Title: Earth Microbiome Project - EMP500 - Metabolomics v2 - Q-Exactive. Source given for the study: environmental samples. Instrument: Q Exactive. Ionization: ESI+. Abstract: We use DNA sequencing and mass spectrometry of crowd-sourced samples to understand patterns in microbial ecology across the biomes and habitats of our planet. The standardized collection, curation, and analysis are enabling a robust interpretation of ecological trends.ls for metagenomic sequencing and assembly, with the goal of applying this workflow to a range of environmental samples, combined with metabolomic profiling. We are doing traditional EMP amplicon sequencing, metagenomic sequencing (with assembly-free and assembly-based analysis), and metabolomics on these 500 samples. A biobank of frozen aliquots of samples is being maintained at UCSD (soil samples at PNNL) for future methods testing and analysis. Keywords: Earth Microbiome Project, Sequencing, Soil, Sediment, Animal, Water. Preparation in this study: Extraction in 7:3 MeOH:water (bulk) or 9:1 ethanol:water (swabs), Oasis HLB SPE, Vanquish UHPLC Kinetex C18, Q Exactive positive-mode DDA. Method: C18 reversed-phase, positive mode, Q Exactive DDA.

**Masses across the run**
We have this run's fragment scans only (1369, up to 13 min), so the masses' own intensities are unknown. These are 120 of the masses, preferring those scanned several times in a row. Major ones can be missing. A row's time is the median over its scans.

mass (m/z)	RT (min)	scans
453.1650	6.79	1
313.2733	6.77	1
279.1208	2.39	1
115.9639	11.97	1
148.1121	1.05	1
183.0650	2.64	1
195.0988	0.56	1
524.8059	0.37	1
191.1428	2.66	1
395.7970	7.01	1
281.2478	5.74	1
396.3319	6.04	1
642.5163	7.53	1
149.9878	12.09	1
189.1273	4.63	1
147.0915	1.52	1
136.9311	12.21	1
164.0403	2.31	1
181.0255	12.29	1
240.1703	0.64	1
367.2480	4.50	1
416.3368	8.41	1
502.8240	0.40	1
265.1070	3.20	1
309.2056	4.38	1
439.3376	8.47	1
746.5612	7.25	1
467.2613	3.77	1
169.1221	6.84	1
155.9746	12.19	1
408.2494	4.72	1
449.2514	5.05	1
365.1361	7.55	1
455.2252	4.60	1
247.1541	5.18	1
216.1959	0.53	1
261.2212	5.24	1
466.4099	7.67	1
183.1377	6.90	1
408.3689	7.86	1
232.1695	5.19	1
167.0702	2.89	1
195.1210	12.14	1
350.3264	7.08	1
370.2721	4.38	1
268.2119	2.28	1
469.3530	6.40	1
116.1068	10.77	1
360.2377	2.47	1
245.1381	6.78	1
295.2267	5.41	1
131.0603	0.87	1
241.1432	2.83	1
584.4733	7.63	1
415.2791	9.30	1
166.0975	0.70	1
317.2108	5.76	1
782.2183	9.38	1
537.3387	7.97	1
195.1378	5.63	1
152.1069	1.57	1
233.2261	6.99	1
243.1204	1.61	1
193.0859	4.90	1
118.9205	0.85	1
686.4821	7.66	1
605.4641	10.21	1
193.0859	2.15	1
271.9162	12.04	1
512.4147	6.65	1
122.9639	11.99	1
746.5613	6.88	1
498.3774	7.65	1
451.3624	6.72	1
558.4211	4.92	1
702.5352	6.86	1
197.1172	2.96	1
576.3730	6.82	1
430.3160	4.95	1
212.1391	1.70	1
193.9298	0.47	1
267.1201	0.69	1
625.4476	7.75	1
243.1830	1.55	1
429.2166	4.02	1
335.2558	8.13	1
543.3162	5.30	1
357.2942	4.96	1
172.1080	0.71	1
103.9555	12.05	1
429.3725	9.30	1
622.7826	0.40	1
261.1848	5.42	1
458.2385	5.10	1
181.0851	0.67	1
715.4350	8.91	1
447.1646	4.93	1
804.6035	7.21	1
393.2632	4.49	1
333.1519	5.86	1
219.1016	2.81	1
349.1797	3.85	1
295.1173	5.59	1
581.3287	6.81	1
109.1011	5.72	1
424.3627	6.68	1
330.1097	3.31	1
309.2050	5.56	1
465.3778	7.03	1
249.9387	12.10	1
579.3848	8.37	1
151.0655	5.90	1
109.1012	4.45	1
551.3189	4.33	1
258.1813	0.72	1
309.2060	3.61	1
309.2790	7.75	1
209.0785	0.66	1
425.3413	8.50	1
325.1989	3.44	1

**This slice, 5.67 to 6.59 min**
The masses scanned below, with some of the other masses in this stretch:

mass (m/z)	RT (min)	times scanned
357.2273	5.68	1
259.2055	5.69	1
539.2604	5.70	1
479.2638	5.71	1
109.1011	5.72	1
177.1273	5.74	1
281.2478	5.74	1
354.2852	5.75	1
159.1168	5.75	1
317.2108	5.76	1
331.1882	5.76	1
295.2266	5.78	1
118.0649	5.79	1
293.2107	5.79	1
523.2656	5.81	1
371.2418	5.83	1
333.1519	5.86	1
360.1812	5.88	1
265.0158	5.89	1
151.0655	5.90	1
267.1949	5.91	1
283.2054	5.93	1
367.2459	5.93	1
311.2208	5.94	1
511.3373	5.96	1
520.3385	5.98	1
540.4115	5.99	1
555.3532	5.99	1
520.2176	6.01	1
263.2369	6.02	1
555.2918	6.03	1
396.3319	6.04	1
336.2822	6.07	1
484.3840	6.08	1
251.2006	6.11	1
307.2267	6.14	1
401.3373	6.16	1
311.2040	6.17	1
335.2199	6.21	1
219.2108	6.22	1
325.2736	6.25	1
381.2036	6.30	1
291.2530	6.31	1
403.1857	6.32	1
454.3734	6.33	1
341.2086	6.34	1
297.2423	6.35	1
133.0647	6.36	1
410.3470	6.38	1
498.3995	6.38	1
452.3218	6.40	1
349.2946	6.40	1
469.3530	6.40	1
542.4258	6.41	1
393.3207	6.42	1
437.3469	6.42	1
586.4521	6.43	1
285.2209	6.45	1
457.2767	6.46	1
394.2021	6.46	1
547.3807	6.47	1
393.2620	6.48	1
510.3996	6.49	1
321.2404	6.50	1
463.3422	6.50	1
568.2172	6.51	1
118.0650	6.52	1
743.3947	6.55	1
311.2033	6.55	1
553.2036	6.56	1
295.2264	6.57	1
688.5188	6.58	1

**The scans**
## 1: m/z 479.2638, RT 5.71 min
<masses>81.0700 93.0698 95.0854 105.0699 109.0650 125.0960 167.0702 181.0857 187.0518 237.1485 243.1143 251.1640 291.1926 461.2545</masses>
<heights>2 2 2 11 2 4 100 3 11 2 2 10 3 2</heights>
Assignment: Ion C26H39O8+, likely [M+H]+ of C26H38O8; structure open. Estimated probability 0.70.
Annotated peaks:
  105.0699 = C8H9+
  167.0702 = C9H11O3+
  251.1640 = C15H23O3+

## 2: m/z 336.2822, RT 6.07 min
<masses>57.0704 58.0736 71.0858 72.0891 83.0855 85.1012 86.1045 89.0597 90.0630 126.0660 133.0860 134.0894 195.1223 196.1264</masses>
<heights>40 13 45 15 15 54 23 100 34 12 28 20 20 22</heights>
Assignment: Tentatively 2-[2-[2-(2-decoxyethoxy)ethoxy]ethoxy]ethanol, CCCCCCCCCCOCCOCCOCCOCCO or a related isomer (C18H38O5, [M+H]+). Estimated probability 0.61. Class: Organooxygen compounds. What was isolated is the M+1 isotope of that ion.

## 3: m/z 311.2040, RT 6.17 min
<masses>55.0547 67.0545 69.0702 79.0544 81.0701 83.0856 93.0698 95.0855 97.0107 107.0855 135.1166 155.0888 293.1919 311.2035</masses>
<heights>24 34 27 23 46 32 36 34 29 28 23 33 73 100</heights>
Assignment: Best ion formula, uncertain: C18H31O2S+. Estimated probability 0.61.
Annotated peaks:
  55.0547 = C4H7+
  67.0545 = C5H7+
  69.0702 = C5H9+
  79.0544 = C6H7+
  81.0701 = C6H9+
  83.0856 = C6H11+
  93.0698 = C7H9+
  95.0855 = C7H11+
  97.0107 = C5H5S+
  107.0855 = C8H11+
  135.1166 = C10H15+
  155.0888 = C9H15S+
  311.2035 = C18H31O2S+ precursor

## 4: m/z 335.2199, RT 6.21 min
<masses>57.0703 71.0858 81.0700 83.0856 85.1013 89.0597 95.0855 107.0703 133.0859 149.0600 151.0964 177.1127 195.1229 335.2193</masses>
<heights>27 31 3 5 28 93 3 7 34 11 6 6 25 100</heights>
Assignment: Best ion formula, uncertain: C18H32NaO4+. Estimated probability 0.51.
Annotated peaks:
  57.0703 = C4H9+
  71.0858 = C5H11+
  83.0856 = C6H11+
  85.1013 = C6H13+
  107.0703 = C4H11O3+
  149.0600 = C9H9O2+
  151.0964 = C6H15O4+
  335.2193 = C18H32NaO4+ precursor

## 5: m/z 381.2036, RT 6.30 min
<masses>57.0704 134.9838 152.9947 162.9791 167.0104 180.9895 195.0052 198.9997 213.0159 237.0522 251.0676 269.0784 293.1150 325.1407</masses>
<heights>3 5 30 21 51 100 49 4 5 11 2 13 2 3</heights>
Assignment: Best ion formula, uncertain: C17H34O7P+. Estimated probability 0.51.
Annotated peaks:
  134.9838 = C3H4O4P+
  152.9947 = C3H6O5P+
  162.9791 = C4H4O5P+
  167.0104 = C4H8O5P+
  180.9895 = C4H6O6P+
  195.0052 = C5H8O6P+
  213.0159 = C5H10O7P+
  237.0522 = C8H14O6P+
  269.0784 = C9H18O7P+

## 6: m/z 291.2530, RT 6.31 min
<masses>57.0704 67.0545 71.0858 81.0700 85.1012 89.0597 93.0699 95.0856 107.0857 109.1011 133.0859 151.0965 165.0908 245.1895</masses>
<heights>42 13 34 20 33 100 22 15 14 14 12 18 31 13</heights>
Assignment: Tentatively 2-[2-(2-decoxyethoxy)ethoxy]ethanol, CCCCCCCCCCOCCOCCOCCO or a related isomer (C16H34O4, [M+H]+). Estimated probability 0.51. Class: Organooxygen compounds.
Ranked candidates for C16H34O4 [M+H]+:
  2-[2-(2-decoxyethoxy)ethoxy]ethanol, CCCCCCCCCCOCCOCCOCCO, p=0.43
  none of these, p=0.57
Annotated peaks:
  57.0704 = C4H9+
  67.0545 = C5H7+
  71.0858 = C5H11+
  81.0700 = C6H9+
  85.1012 = C6H13+
  93.0699 = C7H9+
  95.0856 = C7H11+
  107.0857 = C8H11+
  109.1011 = C8H13+
  151.0965 = C6H15O4+

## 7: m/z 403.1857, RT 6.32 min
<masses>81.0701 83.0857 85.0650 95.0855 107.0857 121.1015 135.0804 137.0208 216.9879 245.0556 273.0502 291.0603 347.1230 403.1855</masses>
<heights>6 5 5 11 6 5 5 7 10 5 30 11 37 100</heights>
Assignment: Losses from the precursor: C4H8 to 347.1230. Tentative formulas, best first: C21H27N2O6+ 0.55. The first would be C21H26N2O6 as [M+H]+. Under C21H27N2O6+: assigned ions: 347.1230 C17H19N2O6+, 291.0603 C13H11N2O6+, 273.0502 C13H9N2O5+, 245.0556 C12H9N2O4+, 135.0804 C9H11O+, 121.1015 C9H13+, 107.0857 C8H11+, 95.0855 C7H11+, 85.0650 C5H9O+, 83.0857 C6H11+, 81.0701 C6H9+. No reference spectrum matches.

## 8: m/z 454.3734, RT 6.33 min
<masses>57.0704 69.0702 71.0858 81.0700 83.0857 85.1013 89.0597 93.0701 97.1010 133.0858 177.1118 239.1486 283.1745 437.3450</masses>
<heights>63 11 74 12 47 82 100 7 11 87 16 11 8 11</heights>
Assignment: Tentatively CCCCCCCCCCCOCCOCCOCCOCCOCCOCCO or a related isomer (C23H48O7, [M+NH4]+). Estimated probability 0.64. Class: Organooxygen compounds.
Annotated peaks:
  57.0704 = C4H9+
  69.0702 = C5H9+
  71.0858 = C5H11+
  81.0700 = C6H9+
  83.0857 = C6H11+
  85.1013 = C6H13+
  89.0597 = C4H9O2+
  93.0701 = C7H9+
  97.1010 = C7H13+
  133.0858 = C6H13O3+
  177.1118 = C8H17O4+
  239.1486 = C10H23O6+
  283.1745 = C12H27O7+

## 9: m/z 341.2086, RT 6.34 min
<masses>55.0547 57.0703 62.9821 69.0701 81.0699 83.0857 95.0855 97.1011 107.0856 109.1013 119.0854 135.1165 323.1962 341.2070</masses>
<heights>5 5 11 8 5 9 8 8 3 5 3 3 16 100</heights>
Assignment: Ion C20H30NaO3+, likely [M+Na]+ of C20H30O3; structure open. Estimated probability 0.76.
Annotated peaks:
  55.0547 = C4H7+
  57.0703 = C4H9+
  69.0701 = C5H9+
  81.0699 = C6H9+
  83.0857 = C6H11+
  95.0855 = C7H11+
  97.1011 = C7H13+
  107.0856 = C8H11+
  109.1013 = C8H13+
  119.0854 = C9H11+
  135.1165 = C10H15+
  341.2070 = C20H30NaO3+ precursor

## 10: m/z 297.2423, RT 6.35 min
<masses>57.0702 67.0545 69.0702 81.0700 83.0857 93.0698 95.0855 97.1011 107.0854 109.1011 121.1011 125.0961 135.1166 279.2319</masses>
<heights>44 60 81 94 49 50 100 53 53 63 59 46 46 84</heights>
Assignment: Probably FA 18:2;O, C18H32O3, as [M+H]+. Estimated probability 0.81.
Annotated peaks:
  57.0702 = C4H9+
  67.0545 = C5H7+
  69.0702 = C5H9+
  81.0700 = C6H9+
  83.0857 = C6H11+
  93.0698 = C7H9+
  95.0855 = C7H11+
  97.1011 = C7H13+
  107.0854 = C8H11+
  109.1011 = C8H13+
  121.1011 = C9H13+
  125.0961 = C8H13O+
  135.1166 = C10H15+
  279.2319 = C18H31O2+ (H2O lost)

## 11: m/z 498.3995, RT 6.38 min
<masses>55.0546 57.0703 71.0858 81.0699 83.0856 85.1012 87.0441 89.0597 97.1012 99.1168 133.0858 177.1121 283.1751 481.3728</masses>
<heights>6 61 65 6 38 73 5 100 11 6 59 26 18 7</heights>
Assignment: Tentatively CCCCCCCCCCCOCCOCCOCCOCCOCCOCCOCCO or a related isomer (C25H52O8, [M+NH4]+). Estimated probability 0.52. Class: Organooxygen compounds.
Annotated peaks:
  55.0546 = C4H7+
  57.0703 = C4H9+
  71.0858 = C5H11+
  81.0699 = C6H9+
  83.0856 = C6H11+
  85.1012 = C6H13+
  87.0441 = C4H7O2+
  89.0597 = C4H9O2+
  97.1012 = C7H13+
  99.1168 = C7H15+
  133.0858 = C6H13O3+
  177.1121 = C8H17O4+
  283.1751 = C12H27O7+
  481.3728 = C25H53O8+ (NH3 lost)

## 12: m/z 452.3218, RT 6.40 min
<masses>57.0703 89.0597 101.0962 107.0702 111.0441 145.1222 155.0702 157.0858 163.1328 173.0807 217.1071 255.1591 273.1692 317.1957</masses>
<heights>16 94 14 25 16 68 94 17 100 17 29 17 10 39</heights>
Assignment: Likely Bis[2-(2-butoxyethoxy)ethyl] hexandioate, CCCCOCCOCCOC(=O)CCCCC(=O)OCCOCCOCCCC (C22H42O8, [M+NH4]+). Estimated probability 0.71.
Ranked candidates for C22H42O8 [M+NH4]+:
  Bis[2-(2-butoxyethoxy)ethyl] hexandioate, CCCCOCCOCCOC(=O)CCCCC(=O)OCCOCCOCCCC, p=0.71
  bis[2-(2-butoxyethoxy)ethyl] 2-propylpropanedioate, CCCCOCCOCCOC(=O)C(CCC)C(=O)OCCOCCOCCCC, p=0.03
  none of these, p=0.26
Annotated peaks:
  57.0703 = C4H9+ (piece *CCCC)
  89.0597 = C4H9O2+
  101.0962 = C6H13O+ (piece *CCOCCCC)
  107.0702 = C4H11O3+
  111.0441 = C6H7O2+
  145.1222 = C8H17O2+ (piece *CCOCCOCCCC)
  155.0702 = C8H11O3+
  157.0858 = C8H13O3+
  163.1328 = C8H19O3+ (piece *OCCOCCOCCCC)
  173.0807 = C8H13O4+
  217.1071 = C10H17O5+

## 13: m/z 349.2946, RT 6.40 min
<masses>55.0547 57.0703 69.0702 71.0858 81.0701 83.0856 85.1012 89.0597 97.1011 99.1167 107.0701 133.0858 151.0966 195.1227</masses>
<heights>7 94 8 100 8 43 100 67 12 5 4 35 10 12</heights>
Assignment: Likely 2-[2-[2-(2-undecoxyethoxy)ethoxy]ethoxy]ethanol, CCCCCCCCCCCOCCOCCOCCOCCO or a close isomer (C19H40O5, [M+H]+). Estimated probability 0.70. Class: Organooxygen compounds.
Annotated peaks:
  55.0547 = C4H7+
  57.0703 = C4H9+
  69.0702 = C5H9+
  71.0858 = C5H11+
  81.0701 = C6H9+
  83.0856 = C6H11+
  85.1012 = C6H13+
  97.1011 = C7H13+
  99.1167 = C7H15+
  107.0701 = C4H11O3+
  151.0966 = C6H15O4+
  195.1227 = C8H19O5+

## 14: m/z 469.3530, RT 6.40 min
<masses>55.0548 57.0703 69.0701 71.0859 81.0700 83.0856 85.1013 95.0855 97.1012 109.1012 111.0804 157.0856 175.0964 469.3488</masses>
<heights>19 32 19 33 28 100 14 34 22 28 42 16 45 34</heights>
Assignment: Best ion formula, uncertain: C27H49O6+. Estimated probability 0.88.
Annotated peaks:
  55.0548 = C4H7+
  57.0703 = C4H9+
  69.0701 = C5H9+
  71.0859 = C5H11+
  81.0700 = C6H9+
  83.0856 = C6H11+
  85.1013 = C6H13+
  95.0855 = C7H11+
  97.1012 = C7H13+
  109.1012 = C8H13+
  111.0804 = C7H11O+
  157.0856 = C8H13O3+
  175.0964 = C8H15O4+
  469.3488 = C27H49O6+ precursor

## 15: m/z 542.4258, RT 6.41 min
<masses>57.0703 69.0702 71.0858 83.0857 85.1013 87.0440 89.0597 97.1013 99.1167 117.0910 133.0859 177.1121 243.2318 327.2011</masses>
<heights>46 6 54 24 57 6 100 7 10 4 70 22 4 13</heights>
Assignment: Tentatively CCCCCCCCCCCOCCOCCOCCOCCOCCOCCOCCOCCO or a related isomer (C27H56O9, [M+NH4]+). Estimated probability 0.60. Class: Organooxygen compounds.
Annotated peaks:
  57.0703 = C4H9+
  69.0702 = C5H9+
  71.0858 = C5H11+
  83.0857 = C6H11+
  85.1013 = C6H13+
  87.0440 = C4H7O2+
  89.0597 = C4H9O2+
  97.1013 = C7H13+
  99.1167 = C7H15+
  117.0910 = C6H13O2+
  133.0859 = C6H13O3+
  177.1121 = C8H17O4+
  243.2318 = C15H31O2+
  327.2011 = C14H31O8+

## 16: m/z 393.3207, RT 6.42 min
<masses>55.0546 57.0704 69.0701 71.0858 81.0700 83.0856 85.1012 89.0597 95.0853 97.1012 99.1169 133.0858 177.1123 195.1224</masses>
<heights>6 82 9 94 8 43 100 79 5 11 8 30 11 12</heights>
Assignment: Tentatively 2-[2-[2-[2-(2-undecoxyethoxy)ethoxy]ethoxy]ethoxy]ethanol, CCCCCCCCCCCOCCOCCOCCOCCOCCO or a related isomer (C21H44O6, [M+H]+). Estimated probability 0.69. Class: Organooxygen compounds.
Annotated peaks:
  55.0546 = C4H7+
  57.0704 = C4H9+
  69.0701 = C5H9+
  71.0858 = C5H11+
  81.0700 = C6H9+
  83.0856 = C6H11+
  85.1012 = C6H13+
  95.0853 = C7H11+
  97.1012 = C7H13+
  99.1169 = C7H15+
  195.1224 = C8H19O5+

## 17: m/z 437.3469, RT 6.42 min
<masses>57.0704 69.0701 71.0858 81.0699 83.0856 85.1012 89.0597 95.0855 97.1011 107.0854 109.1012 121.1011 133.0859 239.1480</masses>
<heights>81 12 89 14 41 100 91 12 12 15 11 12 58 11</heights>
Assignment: Tentatively CCCCCCCCCCCOCCOCCOCCOCCOCCOCCO or a related isomer (C23H48O7, [M+H]+). Estimated probability 0.53. Class: Organooxygen compounds. A better scan would help confirm this.
Annotated peaks:
  57.0704 = C4H9+
  69.0701 = C5H9+
  71.0858 = C5H11+
  81.0699 = C6H9+
  83.0856 = C6H11+
  85.1012 = C6H13+
  89.0597 = C4H9O2+
  95.0855 = C7H11+
  97.1011 = C7H13+
  107.0854 = C8H11+
  109.1012 = C8H13+
  121.1011 = C9H13+
  133.0859 = C6H13O3+
  239.1480 = C10H23O6+

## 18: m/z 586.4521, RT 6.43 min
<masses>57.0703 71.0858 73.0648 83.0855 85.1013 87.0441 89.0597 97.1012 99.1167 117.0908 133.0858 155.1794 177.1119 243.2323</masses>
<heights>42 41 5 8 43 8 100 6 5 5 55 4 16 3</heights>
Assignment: Tentatively CCCCCCCCCCCOCCOCCOCCOCCOCCOCCOCCOCCOCCO or a related isomer (C29H60O10, [M+NH4]+). Estimated probability 0.61. Class: Organooxygen compounds.
Annotated peaks:
  57.0703 = C4H9+
  71.0858 = C5H11+
  73.0648 = C4H9O+
  83.0855 = C6H11+
  85.1013 = C6H13+
  87.0441 = C4H7O2+
  89.0597 = C4H9O2+
  97.1012 = C7H13+
  99.1167 = C7H15+
  117.0908 = C6H13O2+
  133.0858 = C6H13O3+
  155.1794 = C11H23+
  177.1119 = C8H17O4+

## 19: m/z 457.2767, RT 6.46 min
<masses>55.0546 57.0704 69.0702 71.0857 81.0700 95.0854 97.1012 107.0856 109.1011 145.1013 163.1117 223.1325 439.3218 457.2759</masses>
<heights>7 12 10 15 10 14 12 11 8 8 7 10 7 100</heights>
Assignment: Elutes with scan 12, and the two masses fit one molecule, C22H42O8, as [M+NH4]+ there and [M+Na]+ here. [M+Na]+ of C22H42O8; best candidate, uncertain: Bis[2-(2-butoxyethoxy)ethyl] hexandioate, CCCCOCCOCCOC(=O)CCCCC(=O)OCCOCCOCCCC. This ion alone may not settle the call. Estimated probability 0.58.
Annotated peaks:
  55.0546 = C4H7+
  57.0704 = C4H9+
  69.0702 = C5H9+
  71.0857 = C5H11+
  81.0700 = C6H9+
  95.0854 = C7H11+
  97.1012 = C7H13+
  107.0856 = C8H11+
  109.1011 = C8H13+
  145.1013 = C11H13+
  163.1117 = C11H15O+
  223.1325 = C13H19O3+
  457.2759 = C22H42NaO8+ precursor

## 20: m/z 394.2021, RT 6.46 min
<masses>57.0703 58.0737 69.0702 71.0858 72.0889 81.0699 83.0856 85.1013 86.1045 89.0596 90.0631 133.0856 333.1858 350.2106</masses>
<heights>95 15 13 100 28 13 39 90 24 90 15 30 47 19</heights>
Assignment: Small ions: 133.0856 C6H13O3+, 89.0596 C4H9O2+, 85.1013 C6H13+, 83.0856 C6H11+, 81.0699 C6H9+, 71.0858 C5H11+, 69.0702 C5H9+, 57.0703 C4H9+. Formula: undetermined. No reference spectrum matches.

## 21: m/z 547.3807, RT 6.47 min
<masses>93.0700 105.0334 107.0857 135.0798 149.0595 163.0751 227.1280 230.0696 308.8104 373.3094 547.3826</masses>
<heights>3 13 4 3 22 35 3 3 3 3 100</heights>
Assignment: Appears at about the same time as scan 15, and the two masses fit one molecule, C27H56O9, as [M+NH4]+ there and [M+Na]+ here. Without that clue: Small ions: 107.0857 C8H11+, 93.0700 C7H9+. Tentative formulas, best first: C33H55O4S+ 0.18; C27H56NaO9+ 0.12. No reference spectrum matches.

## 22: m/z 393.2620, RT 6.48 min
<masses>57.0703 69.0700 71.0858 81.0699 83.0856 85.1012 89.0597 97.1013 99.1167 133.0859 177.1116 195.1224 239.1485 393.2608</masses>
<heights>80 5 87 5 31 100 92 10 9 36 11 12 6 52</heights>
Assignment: Ion C21H38NaO5+, likely [M+Na]+ of C21H38O5; structure open. Estimated probability 0.75.
Annotated peaks:
  57.0703 = C4H9+
  69.0700 = C5H9+
  71.0858 = C5H11+
  81.0699 = C6H9+
  83.0856 = C6H11+
  85.1012 = C6H13+
  97.1013 = C7H13+
  99.1167 = C7H15+
  195.1224 = C8H19O5+
  393.2608 = C21H38NaO5+ precursor

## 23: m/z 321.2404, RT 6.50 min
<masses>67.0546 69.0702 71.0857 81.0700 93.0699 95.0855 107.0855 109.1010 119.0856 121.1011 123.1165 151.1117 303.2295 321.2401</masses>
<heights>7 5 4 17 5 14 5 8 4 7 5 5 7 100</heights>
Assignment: Best ion formula, uncertain: C18H34NaO3+. Estimated probability 0.55.
Annotated peaks:
  67.0546 = C5H7+
  69.0702 = C5H9+
  71.0857 = C5H11+
  81.0700 = C6H9+
  93.0699 = C7H9+
  95.0855 = C7H11+
  107.0855 = C8H11+
  109.1010 = C8H13+
  119.0856 = C9H11+
  121.1011 = C9H13+
  123.1165 = C9H15+
  151.1117 = C10H15O+
  303.2295 = C18H32NaO2+ (H2O lost)
  321.2401 = C18H34NaO3+ precursor

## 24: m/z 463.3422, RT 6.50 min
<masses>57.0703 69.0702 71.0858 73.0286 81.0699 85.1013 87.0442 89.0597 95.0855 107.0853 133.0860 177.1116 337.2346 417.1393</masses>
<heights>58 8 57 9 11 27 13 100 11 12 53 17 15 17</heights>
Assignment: Small ions: 133.0860 C6H13O3+, 107.0853 C8H11+, 95.0855 C7H11+, 89.0597 C4H9O2+, 87.0442 C4H7O2+, 85.1013 C6H13+, 81.0699 C6H9+, 73.0286 C3H5O2+, 71.0858 C5H11+, 69.0702 C5H9+, 57.0703 C4H9+. Formula: undetermined. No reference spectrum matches.

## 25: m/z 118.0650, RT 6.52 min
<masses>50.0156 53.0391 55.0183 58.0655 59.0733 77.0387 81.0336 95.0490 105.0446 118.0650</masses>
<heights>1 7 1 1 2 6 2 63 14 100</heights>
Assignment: Best ion formula, uncertain: C8H8N+.

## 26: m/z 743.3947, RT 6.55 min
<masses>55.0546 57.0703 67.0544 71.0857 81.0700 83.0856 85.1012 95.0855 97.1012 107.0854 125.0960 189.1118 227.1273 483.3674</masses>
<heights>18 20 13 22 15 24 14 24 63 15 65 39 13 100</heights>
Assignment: A weak lead: PI 25:1;O2, C34H63O15P, [M+H]+. Estimated probability 0.64.
Annotated peaks:
  55.0546 = C4H7+
  57.0703 = C4H9+
  67.0544 = C5H7+
  71.0857 = C5H11+
  81.0700 = C6H9+
  83.0856 = C6H11+
  85.1012 = C6H13+
  95.0855 = C7H11+
  97.1012 = C7H13+
  107.0854 = C8H11+
  125.0960 = C8H13O+
  189.1118 = C9H17O4+
  227.1273 = C12H19O4+
  483.3674 = C28H51O6+

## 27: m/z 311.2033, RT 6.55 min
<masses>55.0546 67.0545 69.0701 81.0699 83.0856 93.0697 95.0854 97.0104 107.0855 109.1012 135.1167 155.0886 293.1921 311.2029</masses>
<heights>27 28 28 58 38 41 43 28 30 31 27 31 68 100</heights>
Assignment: Best ion formula, uncertain: C18H31O2S+. Estimated probability 0.61.
Annotated peaks:
  55.0546 = C4H7+
  67.0545 = C5H7+
  69.0701 = C5H9+
  81.0699 = C6H9+
  83.0856 = C6H11+
  93.0697 = C7H9+
  95.0854 = C7H11+
  97.0104 = C5H5S+
  107.0855 = C8H11+
  109.1012 = C8H13+
  135.1167 = C10H15+
  155.0886 = C9H15S+
  311.2029 = C18H31O2S+ precursor

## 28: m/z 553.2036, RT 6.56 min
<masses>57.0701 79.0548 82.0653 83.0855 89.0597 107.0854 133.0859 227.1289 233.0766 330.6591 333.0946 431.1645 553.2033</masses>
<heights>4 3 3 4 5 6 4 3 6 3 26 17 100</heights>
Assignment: Ion C28H34NaO10+, likely [M+Na]+ of C28H34O10; structure open. A better scan would help confirm this. Estimated probability 0.75.
Annotated peaks:
  57.0701 = C4H9+
  79.0548 = C6H7+
  83.0855 = C6H11+
  89.0597 = C4H9O2+
  107.0854 = C8H11+
  133.0859 = C6H13O3+
  333.0946 = C15H18NaO7+
  553.2033 = C28H34NaO10+ precursor

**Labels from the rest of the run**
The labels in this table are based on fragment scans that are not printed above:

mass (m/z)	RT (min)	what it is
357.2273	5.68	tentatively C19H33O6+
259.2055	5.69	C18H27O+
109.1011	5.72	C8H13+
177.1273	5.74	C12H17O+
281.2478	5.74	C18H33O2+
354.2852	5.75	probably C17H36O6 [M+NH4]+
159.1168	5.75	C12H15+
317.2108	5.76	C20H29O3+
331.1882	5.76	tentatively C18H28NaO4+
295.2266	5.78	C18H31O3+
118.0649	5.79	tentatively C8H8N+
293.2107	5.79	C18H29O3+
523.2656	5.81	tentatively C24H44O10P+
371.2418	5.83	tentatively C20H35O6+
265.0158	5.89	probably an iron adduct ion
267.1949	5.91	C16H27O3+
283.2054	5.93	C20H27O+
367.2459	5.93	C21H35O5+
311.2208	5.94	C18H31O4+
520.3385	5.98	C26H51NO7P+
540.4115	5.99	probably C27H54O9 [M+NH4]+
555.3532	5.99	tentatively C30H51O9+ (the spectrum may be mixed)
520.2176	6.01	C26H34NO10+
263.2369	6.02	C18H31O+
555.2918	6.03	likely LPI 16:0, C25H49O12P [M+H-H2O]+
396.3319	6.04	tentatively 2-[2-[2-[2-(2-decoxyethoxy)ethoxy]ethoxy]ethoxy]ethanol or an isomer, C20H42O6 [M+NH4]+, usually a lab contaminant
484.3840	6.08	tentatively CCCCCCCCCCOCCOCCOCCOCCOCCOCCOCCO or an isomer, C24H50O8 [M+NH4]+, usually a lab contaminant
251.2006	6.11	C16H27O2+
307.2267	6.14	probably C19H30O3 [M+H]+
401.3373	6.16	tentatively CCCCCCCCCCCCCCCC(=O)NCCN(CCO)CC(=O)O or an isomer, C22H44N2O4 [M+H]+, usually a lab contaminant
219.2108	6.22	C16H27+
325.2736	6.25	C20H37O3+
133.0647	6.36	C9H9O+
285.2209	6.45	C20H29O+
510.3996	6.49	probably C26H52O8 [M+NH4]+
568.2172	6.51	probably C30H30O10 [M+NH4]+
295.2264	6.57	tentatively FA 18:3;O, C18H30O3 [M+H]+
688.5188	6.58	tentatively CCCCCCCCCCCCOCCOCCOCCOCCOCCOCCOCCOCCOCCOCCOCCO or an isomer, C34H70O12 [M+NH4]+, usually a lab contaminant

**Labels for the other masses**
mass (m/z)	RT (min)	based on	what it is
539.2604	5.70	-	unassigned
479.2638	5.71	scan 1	probably C26H38O8 [M+H]+
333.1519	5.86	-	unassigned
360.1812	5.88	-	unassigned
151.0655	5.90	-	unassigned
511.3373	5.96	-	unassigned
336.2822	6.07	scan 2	perhaps an isotope peak of C18H39O5+
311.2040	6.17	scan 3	tentatively C18H31O2S+
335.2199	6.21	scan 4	tentatively C18H32NaO4+
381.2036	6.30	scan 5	tentatively C17H34O7P+
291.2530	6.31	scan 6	tentatively 2-[2-(2-decoxyethoxy)ethoxy]ethanol or an isomer, C16H34O4 [M+H]+, usually a lab contaminant
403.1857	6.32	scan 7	unassigned
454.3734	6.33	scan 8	tentatively CCCCCCCCCCCOCCOCCOCCOCCOCCOCCO or an isomer, C23H48O7 [M+NH4]+, usually a lab contaminant
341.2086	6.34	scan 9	probably C20H30O3 [M+Na]+
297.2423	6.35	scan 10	likely FA 18:2;O, C18H32O3 [M+H]+
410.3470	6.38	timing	probably [M+NH4]+ of the molecule that gives 393.3207 (C21H44O6), usually a lab contaminant
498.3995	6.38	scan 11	tentatively CCCCCCCCCCCOCCOCCOCCOCCOCCOCCOCCO or an isomer, C25H52O8 [M+NH4]+, usually a lab contaminant
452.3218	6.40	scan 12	likely Bis[2-(2-butoxyethoxy)ethyl] hexandioate, C22H42O8 [M+NH4]+, usually a lab contaminant
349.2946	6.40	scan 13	likely 2-[2-[2-(2-undecoxyethoxy)ethoxy]ethoxy]ethanol or an isomer, C19H40O5 [M+H]+, usually a lab contaminant
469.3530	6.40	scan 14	tentatively C27H49O6+
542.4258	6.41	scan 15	tentatively CCCCCCCCCCCOCCOCCOCCOCCOCCOCCOCCOCCO or an isomer, C27H56O9 [M+NH4]+, usually a lab contaminant
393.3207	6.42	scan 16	tentatively 2-[2-[2-[2-(2-undecoxyethoxy)ethoxy]ethoxy]ethoxy]ethanol or an isomer, C21H44O6 [M+H]+, usually a lab contaminant
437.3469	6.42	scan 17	tentatively CCCCCCCCCCCOCCOCCOCCOCCOCCOCCO or an isomer, C23H48O7 [M+H]+, usually a lab contaminant
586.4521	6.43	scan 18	tentatively CCCCCCCCCCCOCCOCCOCCOCCOCCOCCOCCOCCOCCO or an isomer, C29H60O10 [M+NH4]+, usually a lab contaminant
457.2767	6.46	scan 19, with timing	probably [M+Na]+ of the molecule that gives 452.3218 (likely Bis[2-(2-butoxyethoxy)ethyl] hexandioate), usually a lab contaminant
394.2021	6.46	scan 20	unassigned
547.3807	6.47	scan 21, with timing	probably [M+Na]+ of the molecule that gives 542.4258 (tentatively CCCCCCCCCCCOCCOCCOCCOCCOCCOCCOCCOCCO or an isomer), usually a lab contaminant
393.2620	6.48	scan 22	probably C21H38O5 [M+Na]+
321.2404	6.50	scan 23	tentatively C18H34NaO3+
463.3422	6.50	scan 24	unassigned
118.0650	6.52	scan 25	tentatively C8H8N+
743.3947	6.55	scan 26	tentatively PI 25:1;O2, C34H63O15P [M+H]+
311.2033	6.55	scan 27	tentatively C18H31O2S+
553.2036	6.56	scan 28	probably C28H34O10 [M+Na]+

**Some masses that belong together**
- At 6.40 min, 2 masses probably come from one molecule, likely Bis[2-(2-butoxyethoxy)ethyl] hexandioate (C22H42O8), usually a lab contaminant: 452.3218 [M+NH4]+ and 457.2767 [M+Na]+.
- At 6.41 min, 2 masses probably come from one molecule, tentatively CCCCCCCCCCCOCCOCCOCCOCCOCCOCCOCCOCCO or an isomer (C27H56O9), usually a lab contaminant: 542.4258 [M+NH4]+ and 547.3807 [M+Na]+.
- At 6.42 min, 2 masses probably come from one molecule, tentatively 2-[2-[2-[2-(2-undecoxyethoxy)ethoxy]ethoxy]ethoxy]ethanol or an isomer (C21H44O6), usually a lab contaminant: 393.3207 [M+H]+ and 410.3470 [M+NH4]+.